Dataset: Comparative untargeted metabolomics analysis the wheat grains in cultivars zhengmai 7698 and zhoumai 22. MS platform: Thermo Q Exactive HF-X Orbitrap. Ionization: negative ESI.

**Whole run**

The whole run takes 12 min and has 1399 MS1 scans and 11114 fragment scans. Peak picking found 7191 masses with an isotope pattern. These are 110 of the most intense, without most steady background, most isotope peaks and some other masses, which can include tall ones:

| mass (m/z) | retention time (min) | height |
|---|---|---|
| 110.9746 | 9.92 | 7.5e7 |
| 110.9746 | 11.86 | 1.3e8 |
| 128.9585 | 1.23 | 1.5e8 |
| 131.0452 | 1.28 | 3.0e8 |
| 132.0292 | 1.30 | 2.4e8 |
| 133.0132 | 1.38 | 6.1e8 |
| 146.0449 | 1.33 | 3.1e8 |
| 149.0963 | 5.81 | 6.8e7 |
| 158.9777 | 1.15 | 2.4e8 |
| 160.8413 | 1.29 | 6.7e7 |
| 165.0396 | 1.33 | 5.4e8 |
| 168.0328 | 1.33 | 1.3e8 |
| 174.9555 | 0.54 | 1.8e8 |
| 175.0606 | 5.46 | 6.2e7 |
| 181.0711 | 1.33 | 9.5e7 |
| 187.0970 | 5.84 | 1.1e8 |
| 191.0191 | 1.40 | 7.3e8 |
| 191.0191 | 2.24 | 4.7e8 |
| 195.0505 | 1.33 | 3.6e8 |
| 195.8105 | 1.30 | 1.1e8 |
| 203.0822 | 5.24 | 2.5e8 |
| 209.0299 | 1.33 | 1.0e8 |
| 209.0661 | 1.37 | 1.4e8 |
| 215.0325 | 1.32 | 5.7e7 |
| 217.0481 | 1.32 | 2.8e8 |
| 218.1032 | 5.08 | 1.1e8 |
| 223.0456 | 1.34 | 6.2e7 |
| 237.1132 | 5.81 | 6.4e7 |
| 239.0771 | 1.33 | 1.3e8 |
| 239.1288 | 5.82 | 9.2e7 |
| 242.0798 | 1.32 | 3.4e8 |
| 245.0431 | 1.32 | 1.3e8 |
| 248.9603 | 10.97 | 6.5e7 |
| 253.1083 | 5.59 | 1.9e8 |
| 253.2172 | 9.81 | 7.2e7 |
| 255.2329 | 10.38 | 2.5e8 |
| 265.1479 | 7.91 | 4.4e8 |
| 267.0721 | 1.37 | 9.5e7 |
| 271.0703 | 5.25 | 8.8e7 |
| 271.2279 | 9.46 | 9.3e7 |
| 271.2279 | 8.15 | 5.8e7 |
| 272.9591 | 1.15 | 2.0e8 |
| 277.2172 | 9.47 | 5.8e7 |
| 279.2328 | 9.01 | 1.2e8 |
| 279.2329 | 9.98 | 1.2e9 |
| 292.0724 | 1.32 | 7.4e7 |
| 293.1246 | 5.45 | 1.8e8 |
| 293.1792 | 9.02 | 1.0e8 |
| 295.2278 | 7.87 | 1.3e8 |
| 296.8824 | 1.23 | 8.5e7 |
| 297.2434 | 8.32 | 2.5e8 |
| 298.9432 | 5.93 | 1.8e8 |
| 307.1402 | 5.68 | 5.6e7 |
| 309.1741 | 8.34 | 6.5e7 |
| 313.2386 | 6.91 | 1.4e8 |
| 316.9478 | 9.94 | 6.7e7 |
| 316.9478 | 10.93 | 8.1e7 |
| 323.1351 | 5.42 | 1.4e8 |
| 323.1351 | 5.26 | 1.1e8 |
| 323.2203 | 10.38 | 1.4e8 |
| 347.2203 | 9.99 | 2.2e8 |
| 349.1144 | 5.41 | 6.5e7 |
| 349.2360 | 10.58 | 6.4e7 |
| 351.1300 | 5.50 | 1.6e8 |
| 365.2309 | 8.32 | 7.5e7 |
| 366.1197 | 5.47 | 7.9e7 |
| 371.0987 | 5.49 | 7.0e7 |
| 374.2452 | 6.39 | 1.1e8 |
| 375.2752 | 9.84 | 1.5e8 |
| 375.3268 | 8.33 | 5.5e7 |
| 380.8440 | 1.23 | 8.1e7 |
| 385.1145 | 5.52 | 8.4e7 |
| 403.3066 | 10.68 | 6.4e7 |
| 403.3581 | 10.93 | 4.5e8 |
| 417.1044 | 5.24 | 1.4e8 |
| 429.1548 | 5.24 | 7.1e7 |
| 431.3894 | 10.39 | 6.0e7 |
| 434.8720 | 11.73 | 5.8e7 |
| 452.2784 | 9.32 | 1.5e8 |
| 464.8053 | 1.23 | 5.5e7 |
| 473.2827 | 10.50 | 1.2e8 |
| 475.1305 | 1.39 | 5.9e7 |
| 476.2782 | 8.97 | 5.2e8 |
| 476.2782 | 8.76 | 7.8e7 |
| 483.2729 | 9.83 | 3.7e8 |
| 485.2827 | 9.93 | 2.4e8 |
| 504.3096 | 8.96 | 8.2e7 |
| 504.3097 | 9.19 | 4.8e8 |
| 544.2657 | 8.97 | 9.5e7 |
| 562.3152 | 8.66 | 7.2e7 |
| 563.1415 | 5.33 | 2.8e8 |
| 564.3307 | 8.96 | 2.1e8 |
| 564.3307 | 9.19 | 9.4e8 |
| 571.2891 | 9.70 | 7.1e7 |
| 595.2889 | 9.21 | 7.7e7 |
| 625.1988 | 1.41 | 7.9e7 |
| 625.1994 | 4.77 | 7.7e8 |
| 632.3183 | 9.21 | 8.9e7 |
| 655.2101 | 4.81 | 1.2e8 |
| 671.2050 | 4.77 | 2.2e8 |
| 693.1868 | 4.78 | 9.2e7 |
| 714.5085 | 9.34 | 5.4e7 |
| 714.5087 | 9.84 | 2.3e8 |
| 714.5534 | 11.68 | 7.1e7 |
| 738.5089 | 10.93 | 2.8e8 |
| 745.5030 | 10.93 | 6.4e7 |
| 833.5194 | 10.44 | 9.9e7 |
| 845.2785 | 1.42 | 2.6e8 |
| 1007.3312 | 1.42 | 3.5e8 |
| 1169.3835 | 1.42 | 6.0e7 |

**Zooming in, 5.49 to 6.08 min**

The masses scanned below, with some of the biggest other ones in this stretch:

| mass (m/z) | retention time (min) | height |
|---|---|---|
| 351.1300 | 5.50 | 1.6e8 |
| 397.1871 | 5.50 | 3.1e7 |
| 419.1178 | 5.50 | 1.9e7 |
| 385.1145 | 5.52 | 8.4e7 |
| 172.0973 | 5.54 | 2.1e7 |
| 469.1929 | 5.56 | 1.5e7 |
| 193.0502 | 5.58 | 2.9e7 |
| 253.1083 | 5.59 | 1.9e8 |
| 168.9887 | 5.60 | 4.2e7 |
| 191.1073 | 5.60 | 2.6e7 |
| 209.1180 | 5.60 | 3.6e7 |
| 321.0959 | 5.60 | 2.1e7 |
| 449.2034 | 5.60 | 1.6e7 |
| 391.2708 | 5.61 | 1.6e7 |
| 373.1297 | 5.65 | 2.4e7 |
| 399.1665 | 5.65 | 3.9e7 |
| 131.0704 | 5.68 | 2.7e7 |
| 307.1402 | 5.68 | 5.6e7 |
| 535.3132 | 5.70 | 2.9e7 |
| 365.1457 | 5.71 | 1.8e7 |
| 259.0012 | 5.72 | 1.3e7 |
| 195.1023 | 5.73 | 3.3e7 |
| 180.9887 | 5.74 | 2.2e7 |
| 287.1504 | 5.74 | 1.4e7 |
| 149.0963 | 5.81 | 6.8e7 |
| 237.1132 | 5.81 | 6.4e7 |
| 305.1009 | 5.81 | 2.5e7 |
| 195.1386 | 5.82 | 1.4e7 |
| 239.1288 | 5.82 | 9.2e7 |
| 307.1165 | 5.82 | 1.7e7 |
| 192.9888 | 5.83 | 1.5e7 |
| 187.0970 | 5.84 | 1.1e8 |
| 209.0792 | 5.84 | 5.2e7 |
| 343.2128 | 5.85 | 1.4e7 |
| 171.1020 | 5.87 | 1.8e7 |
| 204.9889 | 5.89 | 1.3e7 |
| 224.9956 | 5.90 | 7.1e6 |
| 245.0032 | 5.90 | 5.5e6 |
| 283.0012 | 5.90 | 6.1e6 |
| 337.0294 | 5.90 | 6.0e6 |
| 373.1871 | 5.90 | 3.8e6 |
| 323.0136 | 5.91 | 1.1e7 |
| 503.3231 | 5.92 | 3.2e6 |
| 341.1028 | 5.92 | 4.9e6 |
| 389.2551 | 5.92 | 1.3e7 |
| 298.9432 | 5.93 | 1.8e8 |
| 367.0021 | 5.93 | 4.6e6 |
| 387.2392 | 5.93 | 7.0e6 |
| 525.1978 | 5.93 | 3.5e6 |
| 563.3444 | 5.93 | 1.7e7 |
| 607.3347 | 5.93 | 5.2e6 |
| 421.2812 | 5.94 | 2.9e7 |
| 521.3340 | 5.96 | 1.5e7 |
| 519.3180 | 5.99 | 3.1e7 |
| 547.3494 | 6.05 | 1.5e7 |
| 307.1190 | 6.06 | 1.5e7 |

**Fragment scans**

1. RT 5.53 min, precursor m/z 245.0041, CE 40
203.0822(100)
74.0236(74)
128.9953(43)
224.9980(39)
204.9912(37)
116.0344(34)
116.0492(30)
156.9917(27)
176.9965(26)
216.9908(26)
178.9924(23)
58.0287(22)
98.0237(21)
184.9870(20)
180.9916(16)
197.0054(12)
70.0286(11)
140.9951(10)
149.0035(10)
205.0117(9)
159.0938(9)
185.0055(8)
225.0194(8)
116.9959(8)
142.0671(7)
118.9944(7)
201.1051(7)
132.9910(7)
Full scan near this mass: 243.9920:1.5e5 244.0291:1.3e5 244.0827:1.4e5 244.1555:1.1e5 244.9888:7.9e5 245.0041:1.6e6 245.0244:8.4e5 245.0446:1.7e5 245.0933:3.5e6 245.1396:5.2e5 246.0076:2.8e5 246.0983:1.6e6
Formula: undetermined. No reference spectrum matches. The spectrum may be mixed.

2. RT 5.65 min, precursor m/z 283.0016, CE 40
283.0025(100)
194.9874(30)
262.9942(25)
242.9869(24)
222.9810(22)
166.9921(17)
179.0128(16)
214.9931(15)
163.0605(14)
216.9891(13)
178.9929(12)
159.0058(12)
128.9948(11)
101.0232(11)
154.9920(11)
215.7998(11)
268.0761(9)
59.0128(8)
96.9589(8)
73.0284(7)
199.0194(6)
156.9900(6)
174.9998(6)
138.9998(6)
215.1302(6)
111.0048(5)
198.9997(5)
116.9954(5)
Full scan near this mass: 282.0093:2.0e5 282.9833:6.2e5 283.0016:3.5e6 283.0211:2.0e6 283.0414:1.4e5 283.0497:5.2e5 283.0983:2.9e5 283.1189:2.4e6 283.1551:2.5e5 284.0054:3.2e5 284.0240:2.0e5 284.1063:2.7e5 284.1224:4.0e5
Mass differences fit HF to 262.9942. Formula: undetermined. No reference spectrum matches. The spectrum may be mixed.

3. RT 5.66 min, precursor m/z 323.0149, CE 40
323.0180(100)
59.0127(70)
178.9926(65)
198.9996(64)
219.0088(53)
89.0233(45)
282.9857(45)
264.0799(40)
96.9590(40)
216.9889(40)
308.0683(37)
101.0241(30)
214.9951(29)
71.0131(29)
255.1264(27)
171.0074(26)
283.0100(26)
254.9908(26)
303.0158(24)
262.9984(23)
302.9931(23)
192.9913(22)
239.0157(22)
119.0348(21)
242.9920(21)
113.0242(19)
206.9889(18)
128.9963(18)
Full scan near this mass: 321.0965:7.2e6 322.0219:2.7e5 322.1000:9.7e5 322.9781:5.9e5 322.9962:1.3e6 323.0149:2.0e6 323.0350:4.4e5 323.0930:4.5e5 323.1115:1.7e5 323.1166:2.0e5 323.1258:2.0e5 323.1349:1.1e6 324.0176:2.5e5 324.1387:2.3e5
Formula: undetermined. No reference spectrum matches. The spectrum may be mixed.

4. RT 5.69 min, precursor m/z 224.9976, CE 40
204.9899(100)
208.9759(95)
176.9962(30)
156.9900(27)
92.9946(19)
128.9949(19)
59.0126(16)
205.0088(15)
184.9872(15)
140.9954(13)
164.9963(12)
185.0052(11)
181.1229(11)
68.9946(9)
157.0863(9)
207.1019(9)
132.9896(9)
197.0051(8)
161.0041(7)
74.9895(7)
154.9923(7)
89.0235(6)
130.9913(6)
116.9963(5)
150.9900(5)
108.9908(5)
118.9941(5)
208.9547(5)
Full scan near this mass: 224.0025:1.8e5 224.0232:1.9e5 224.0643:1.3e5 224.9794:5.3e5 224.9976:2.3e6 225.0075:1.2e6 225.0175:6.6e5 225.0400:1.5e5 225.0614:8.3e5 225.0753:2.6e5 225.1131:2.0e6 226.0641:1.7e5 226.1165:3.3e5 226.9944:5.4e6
Mass differences fit HF to 204.9899. Formula: undetermined. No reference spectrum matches. The spectrum may be mixed.

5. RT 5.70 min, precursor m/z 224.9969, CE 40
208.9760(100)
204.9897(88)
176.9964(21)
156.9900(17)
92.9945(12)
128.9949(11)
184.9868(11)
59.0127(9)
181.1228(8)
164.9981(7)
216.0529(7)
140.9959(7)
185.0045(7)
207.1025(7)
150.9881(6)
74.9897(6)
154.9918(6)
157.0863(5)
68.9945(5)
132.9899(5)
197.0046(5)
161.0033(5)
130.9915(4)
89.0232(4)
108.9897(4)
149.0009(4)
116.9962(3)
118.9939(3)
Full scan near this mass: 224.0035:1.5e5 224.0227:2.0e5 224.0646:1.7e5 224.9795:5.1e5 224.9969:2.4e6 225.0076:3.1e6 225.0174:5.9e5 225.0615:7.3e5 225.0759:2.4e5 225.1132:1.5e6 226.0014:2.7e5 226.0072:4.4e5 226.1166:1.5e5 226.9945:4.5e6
Mass differences fit HF to 204.9897. Formula: undetermined. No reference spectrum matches. The spectrum may be mixed.

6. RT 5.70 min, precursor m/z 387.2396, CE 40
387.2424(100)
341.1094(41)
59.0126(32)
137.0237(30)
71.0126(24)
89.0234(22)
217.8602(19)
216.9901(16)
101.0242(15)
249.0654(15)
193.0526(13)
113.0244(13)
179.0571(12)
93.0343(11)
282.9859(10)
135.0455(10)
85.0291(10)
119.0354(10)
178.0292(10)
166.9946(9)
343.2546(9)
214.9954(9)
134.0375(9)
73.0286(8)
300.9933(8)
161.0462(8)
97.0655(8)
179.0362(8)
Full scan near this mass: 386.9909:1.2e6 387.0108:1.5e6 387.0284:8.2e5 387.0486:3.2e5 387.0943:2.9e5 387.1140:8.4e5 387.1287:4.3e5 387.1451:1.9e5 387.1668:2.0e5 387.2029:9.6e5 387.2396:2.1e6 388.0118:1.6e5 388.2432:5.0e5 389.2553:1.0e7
Formula: undetermined. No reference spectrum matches. The spectrum may be mixed.

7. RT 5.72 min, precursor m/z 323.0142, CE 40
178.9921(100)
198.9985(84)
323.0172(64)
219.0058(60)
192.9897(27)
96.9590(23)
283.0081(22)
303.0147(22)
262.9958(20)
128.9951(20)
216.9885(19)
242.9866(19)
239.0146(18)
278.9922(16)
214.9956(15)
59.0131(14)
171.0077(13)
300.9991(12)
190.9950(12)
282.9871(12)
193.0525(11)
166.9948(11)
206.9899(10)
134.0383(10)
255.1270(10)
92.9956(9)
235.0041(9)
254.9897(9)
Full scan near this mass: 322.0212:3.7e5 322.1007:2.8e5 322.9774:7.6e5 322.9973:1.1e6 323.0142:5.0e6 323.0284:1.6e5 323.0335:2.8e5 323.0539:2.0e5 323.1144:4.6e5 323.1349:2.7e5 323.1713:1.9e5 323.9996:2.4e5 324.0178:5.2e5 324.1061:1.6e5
Formula: undetermined. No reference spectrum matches.

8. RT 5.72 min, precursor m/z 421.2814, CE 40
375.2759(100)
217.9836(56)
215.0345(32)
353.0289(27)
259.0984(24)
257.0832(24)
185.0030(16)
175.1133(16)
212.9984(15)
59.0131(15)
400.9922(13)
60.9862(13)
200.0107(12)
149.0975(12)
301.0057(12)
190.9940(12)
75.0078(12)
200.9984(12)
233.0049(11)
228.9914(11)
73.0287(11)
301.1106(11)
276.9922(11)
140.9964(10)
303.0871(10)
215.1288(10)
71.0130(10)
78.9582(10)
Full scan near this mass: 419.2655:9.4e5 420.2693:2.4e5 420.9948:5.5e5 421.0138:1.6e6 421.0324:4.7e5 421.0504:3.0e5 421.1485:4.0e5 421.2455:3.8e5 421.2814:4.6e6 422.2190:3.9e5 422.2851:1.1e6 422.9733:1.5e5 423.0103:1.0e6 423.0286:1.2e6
Ion formula probably C21H41O8-.

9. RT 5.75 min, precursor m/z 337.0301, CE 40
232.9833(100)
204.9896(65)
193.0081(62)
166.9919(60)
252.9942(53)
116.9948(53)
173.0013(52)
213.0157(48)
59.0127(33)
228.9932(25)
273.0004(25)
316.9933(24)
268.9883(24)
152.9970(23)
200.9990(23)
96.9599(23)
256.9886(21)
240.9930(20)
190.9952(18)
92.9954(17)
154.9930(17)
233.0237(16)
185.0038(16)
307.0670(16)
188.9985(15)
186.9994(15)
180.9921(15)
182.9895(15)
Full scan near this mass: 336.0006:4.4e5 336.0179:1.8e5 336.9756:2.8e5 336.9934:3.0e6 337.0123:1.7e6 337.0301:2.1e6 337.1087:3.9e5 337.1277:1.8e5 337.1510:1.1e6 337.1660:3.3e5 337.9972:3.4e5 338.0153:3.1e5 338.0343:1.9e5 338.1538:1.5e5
Formula: undetermined. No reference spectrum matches. The spectrum may be mixed.

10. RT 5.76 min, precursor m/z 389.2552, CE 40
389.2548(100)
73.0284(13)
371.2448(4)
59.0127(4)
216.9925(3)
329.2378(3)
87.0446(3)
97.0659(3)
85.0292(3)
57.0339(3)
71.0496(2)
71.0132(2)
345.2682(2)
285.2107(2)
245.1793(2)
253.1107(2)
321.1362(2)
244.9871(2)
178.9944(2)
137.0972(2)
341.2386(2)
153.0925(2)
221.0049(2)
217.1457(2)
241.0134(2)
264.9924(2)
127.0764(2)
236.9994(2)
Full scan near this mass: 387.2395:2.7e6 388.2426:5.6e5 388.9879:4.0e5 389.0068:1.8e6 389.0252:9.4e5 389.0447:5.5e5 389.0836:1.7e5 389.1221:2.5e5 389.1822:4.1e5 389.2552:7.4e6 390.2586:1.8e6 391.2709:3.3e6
Formula: undetermined. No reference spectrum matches.

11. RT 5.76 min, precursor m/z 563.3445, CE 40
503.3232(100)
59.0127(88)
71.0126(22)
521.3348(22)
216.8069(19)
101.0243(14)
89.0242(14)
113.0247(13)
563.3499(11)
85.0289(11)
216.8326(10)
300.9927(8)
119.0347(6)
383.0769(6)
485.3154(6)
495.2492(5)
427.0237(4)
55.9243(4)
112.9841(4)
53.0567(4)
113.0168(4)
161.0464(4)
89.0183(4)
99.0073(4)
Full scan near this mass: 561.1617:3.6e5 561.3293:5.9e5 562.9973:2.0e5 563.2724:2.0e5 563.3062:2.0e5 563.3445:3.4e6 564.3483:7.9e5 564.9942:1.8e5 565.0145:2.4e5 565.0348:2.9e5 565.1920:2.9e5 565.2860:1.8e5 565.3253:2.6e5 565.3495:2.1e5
Ion formula probably C28H51O11-. Another ion of the same compound would help confirm this.

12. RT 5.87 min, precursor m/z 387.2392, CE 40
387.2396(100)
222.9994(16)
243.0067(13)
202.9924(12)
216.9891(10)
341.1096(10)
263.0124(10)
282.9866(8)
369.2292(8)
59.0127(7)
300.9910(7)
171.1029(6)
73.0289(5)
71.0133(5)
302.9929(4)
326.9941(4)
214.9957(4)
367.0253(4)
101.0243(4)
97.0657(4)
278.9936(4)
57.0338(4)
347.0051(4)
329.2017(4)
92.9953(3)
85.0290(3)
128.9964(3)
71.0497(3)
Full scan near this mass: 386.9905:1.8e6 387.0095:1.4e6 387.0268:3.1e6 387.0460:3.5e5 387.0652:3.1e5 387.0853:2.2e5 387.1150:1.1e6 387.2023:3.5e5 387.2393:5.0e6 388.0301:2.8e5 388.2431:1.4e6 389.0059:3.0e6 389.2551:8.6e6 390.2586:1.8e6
Formula: undetermined. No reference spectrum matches. The spectrum may be mixed.

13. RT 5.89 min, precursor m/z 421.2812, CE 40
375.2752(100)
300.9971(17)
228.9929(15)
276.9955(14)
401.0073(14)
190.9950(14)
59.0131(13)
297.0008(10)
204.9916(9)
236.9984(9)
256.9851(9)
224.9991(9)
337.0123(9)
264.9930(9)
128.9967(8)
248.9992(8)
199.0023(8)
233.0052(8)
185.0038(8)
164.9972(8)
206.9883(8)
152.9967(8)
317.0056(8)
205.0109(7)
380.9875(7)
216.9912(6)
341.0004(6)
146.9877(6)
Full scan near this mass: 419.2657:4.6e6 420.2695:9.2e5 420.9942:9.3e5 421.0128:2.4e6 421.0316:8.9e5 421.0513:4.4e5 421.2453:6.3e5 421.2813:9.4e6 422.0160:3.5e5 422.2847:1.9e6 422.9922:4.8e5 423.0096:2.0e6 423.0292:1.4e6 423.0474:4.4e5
Ion formula probably C21H41O8-. Another ion of the same compound would help confirm this.

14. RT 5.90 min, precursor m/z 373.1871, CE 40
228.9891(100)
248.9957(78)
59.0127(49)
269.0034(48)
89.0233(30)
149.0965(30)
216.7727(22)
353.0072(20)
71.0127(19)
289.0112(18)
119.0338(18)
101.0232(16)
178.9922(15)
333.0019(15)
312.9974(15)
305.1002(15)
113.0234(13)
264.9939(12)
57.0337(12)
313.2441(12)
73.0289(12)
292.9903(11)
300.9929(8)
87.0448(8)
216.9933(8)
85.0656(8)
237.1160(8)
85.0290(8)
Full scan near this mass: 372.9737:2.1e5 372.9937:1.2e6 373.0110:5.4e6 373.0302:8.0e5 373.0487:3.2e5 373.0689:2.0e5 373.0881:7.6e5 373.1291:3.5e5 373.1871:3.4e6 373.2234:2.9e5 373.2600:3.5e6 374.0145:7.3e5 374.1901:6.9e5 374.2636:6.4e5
Ion formula probably C18H29O8-. The spectrum may be mixed.

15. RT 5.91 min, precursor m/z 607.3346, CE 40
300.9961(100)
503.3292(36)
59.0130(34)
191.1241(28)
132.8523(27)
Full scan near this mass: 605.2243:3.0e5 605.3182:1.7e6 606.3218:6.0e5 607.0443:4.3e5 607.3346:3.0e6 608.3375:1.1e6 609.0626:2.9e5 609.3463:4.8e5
The ion is C29H51O13-. Another ion of the same compound would help confirm this.

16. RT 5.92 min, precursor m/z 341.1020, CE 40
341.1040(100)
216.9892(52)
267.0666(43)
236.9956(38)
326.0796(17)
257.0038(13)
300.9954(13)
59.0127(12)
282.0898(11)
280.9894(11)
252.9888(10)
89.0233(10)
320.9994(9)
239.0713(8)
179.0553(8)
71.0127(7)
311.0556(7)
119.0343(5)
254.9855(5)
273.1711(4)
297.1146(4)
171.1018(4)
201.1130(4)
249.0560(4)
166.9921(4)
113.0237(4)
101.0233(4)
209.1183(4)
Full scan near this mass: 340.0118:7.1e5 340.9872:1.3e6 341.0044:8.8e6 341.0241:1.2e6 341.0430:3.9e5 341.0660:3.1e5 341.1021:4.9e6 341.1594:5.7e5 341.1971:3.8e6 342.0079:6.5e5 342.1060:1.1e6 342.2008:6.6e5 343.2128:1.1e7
Formula: undetermined. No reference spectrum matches. The spectrum may be mixed.

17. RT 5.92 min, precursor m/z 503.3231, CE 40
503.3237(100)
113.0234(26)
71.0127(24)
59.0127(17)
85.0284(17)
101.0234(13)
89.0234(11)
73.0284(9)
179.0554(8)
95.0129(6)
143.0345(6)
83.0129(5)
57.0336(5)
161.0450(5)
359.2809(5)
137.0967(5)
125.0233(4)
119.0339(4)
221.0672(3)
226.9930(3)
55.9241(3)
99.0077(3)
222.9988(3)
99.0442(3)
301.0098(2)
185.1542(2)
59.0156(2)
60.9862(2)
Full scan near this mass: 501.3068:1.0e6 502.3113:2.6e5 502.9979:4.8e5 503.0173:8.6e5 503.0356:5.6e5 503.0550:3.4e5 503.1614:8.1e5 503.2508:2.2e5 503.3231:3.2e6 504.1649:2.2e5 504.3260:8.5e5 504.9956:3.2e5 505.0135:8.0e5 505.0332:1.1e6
Tentative formulas, best first: C26H47O9-, score 0.89. Under C26H47O9-: peaks explained: 185.1542 C11H21O2-, 179.0554 C6H11O6-, 161.0450 C6H9O5-, 143.0345 C6H7O4-, 137.0967 C9H13O-, 125.0233 C6H5O3-, 119.0339 C4H7O4-, 113.0234 C5H5O3-, 101.0234 C4H5O3-, 99.0442 C5H7O2-, 99.0077 C4H3O3-, 95.0129 C5H3O2-, 89.0234 C3H5O3-, 85.0284 C4H5O2-, 83.0129 C4H3O2-, 73.0284 C3H5O2-, 71.0127 C3H3O2-, 59.0127 C2H3O2-, 57.0336 C3H5O-. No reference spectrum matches. The spectrum may be mixed.

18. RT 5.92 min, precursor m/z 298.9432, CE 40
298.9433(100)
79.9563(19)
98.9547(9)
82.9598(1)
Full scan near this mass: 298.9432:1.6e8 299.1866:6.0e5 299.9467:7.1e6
Reads as inorganic or metal-containing ion.

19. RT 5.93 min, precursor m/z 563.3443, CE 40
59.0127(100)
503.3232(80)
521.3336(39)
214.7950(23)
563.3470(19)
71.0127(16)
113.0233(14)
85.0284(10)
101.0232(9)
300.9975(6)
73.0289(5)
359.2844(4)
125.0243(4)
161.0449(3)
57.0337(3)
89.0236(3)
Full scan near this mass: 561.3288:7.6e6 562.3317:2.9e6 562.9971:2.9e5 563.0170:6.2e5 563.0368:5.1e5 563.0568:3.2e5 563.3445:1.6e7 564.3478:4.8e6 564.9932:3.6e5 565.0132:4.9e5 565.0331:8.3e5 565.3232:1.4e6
The ion is C28H51O11-.

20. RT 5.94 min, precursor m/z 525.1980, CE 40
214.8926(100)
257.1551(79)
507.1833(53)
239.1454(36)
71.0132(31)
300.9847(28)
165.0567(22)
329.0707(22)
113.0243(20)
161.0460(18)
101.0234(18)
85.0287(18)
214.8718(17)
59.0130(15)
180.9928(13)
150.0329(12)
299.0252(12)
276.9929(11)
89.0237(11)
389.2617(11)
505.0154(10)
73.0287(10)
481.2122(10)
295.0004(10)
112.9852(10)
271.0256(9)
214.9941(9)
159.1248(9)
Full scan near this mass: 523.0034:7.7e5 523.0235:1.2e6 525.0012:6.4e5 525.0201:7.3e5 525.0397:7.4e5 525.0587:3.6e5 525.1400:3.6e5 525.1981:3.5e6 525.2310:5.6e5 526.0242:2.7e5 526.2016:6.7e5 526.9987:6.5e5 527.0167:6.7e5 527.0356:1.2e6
Ion formula probably C25H33O12-.

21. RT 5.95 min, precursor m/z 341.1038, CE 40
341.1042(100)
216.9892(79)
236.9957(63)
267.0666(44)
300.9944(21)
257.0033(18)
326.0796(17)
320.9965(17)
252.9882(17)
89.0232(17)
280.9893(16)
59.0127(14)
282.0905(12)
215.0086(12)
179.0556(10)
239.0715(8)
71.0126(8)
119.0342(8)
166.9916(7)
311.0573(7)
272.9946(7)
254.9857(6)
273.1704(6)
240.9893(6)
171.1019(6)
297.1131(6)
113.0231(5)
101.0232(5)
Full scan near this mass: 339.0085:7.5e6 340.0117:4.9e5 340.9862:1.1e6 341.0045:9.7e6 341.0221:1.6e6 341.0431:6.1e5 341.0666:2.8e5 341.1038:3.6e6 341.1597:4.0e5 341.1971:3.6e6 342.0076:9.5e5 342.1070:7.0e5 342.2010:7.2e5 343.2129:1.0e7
Formula: undetermined. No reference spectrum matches. The spectrum may be mixed.

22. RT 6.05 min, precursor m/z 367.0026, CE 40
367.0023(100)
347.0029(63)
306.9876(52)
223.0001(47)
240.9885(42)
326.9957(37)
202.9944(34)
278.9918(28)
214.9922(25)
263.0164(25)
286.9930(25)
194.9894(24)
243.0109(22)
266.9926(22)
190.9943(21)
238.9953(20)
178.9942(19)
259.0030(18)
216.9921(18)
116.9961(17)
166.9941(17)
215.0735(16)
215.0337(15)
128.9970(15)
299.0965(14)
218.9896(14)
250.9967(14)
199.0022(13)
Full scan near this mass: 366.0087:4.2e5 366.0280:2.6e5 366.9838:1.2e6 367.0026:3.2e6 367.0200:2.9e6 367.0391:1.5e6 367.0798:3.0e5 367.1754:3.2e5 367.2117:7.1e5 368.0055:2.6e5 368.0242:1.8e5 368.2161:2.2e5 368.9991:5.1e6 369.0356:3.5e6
Reads as metal adduct ion. The spectrum may be mixed.

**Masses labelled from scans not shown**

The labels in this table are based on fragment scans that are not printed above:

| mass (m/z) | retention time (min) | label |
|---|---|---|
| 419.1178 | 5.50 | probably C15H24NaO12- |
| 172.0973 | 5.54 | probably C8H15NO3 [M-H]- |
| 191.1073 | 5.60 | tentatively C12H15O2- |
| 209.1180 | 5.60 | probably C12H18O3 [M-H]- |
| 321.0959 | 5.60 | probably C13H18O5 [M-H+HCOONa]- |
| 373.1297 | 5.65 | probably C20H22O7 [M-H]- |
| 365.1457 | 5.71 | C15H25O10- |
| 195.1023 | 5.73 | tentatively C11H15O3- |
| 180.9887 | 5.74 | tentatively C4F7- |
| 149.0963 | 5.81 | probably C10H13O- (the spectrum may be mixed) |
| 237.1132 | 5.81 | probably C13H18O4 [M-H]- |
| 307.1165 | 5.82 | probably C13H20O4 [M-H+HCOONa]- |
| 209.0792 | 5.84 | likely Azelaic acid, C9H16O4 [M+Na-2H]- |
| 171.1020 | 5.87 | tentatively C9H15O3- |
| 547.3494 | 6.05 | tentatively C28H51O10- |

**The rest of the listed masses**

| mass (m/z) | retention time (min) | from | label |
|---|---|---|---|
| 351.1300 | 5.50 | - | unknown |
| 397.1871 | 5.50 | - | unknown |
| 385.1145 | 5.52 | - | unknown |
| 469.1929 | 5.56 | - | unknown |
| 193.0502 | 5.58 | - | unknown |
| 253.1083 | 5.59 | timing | probably [M-H]- of the molecule that gives 321.0959 (C13H18O5) |
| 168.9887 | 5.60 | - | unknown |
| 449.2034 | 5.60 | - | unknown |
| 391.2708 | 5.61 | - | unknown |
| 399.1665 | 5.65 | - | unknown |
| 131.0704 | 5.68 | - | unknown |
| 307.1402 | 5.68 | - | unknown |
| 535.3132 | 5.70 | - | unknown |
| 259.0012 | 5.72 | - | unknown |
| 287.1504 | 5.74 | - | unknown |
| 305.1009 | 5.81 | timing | probably [M-H+HCOONa]- of the molecule that gives 237.1132 (C13H18O4) |
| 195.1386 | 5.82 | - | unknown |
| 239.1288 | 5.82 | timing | probably [M-H]- of the molecule that gives 307.1165 (C13H20O4) |
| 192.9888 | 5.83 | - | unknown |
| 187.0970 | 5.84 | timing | probably [M-H]- of the molecule that gives 209.0792 (likely Azelaic acid) |
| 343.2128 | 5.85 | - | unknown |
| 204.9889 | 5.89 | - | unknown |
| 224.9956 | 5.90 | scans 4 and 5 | unknown |
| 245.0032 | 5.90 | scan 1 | unknown |
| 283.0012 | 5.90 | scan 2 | unknown |
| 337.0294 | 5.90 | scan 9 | unknown |
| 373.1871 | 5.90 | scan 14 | tentatively C18H29O8- (the spectrum may be mixed) |
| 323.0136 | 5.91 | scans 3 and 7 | unknown |
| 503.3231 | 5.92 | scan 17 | unknown |
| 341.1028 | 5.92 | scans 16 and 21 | unknown |
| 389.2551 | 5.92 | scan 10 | unknown |
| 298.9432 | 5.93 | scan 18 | probably an inorganic or metal-containing ion |
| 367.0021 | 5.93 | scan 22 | probably a metal adduct ion |
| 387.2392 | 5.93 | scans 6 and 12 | unknown |
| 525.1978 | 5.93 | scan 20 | tentatively C25H33O12- |
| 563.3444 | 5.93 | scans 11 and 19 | tentatively C28H51O11- |
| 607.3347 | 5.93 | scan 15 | probably C29H51O13- |
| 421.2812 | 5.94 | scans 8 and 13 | tentatively C21H41O8- |
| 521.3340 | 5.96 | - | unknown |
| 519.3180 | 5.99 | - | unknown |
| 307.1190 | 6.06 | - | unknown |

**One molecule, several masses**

- At 5.60 min, 2 masses probably come from one molecule, C13H18O5: 321.0959 [M-H+HCOONa]- and 253.1083 [M-H]-.
- At 5.81 min, 2 masses probably come from one molecule, C13H18O4: 237.1132 [M-H]- and 305.1009 [M-H+HCOONa]-.
- At 5.82 min, 2 masses probably come from one molecule, C13H20O4: 307.1165 [M-H+HCOONa]- and 239.1288 [M-H]-.
- At 5.84 min, 2 masses probably come from one molecule, likely Azelaic acid (C9H16O4): 209.0792 [M+Na-2H]- and 187.0970 [M-H]-.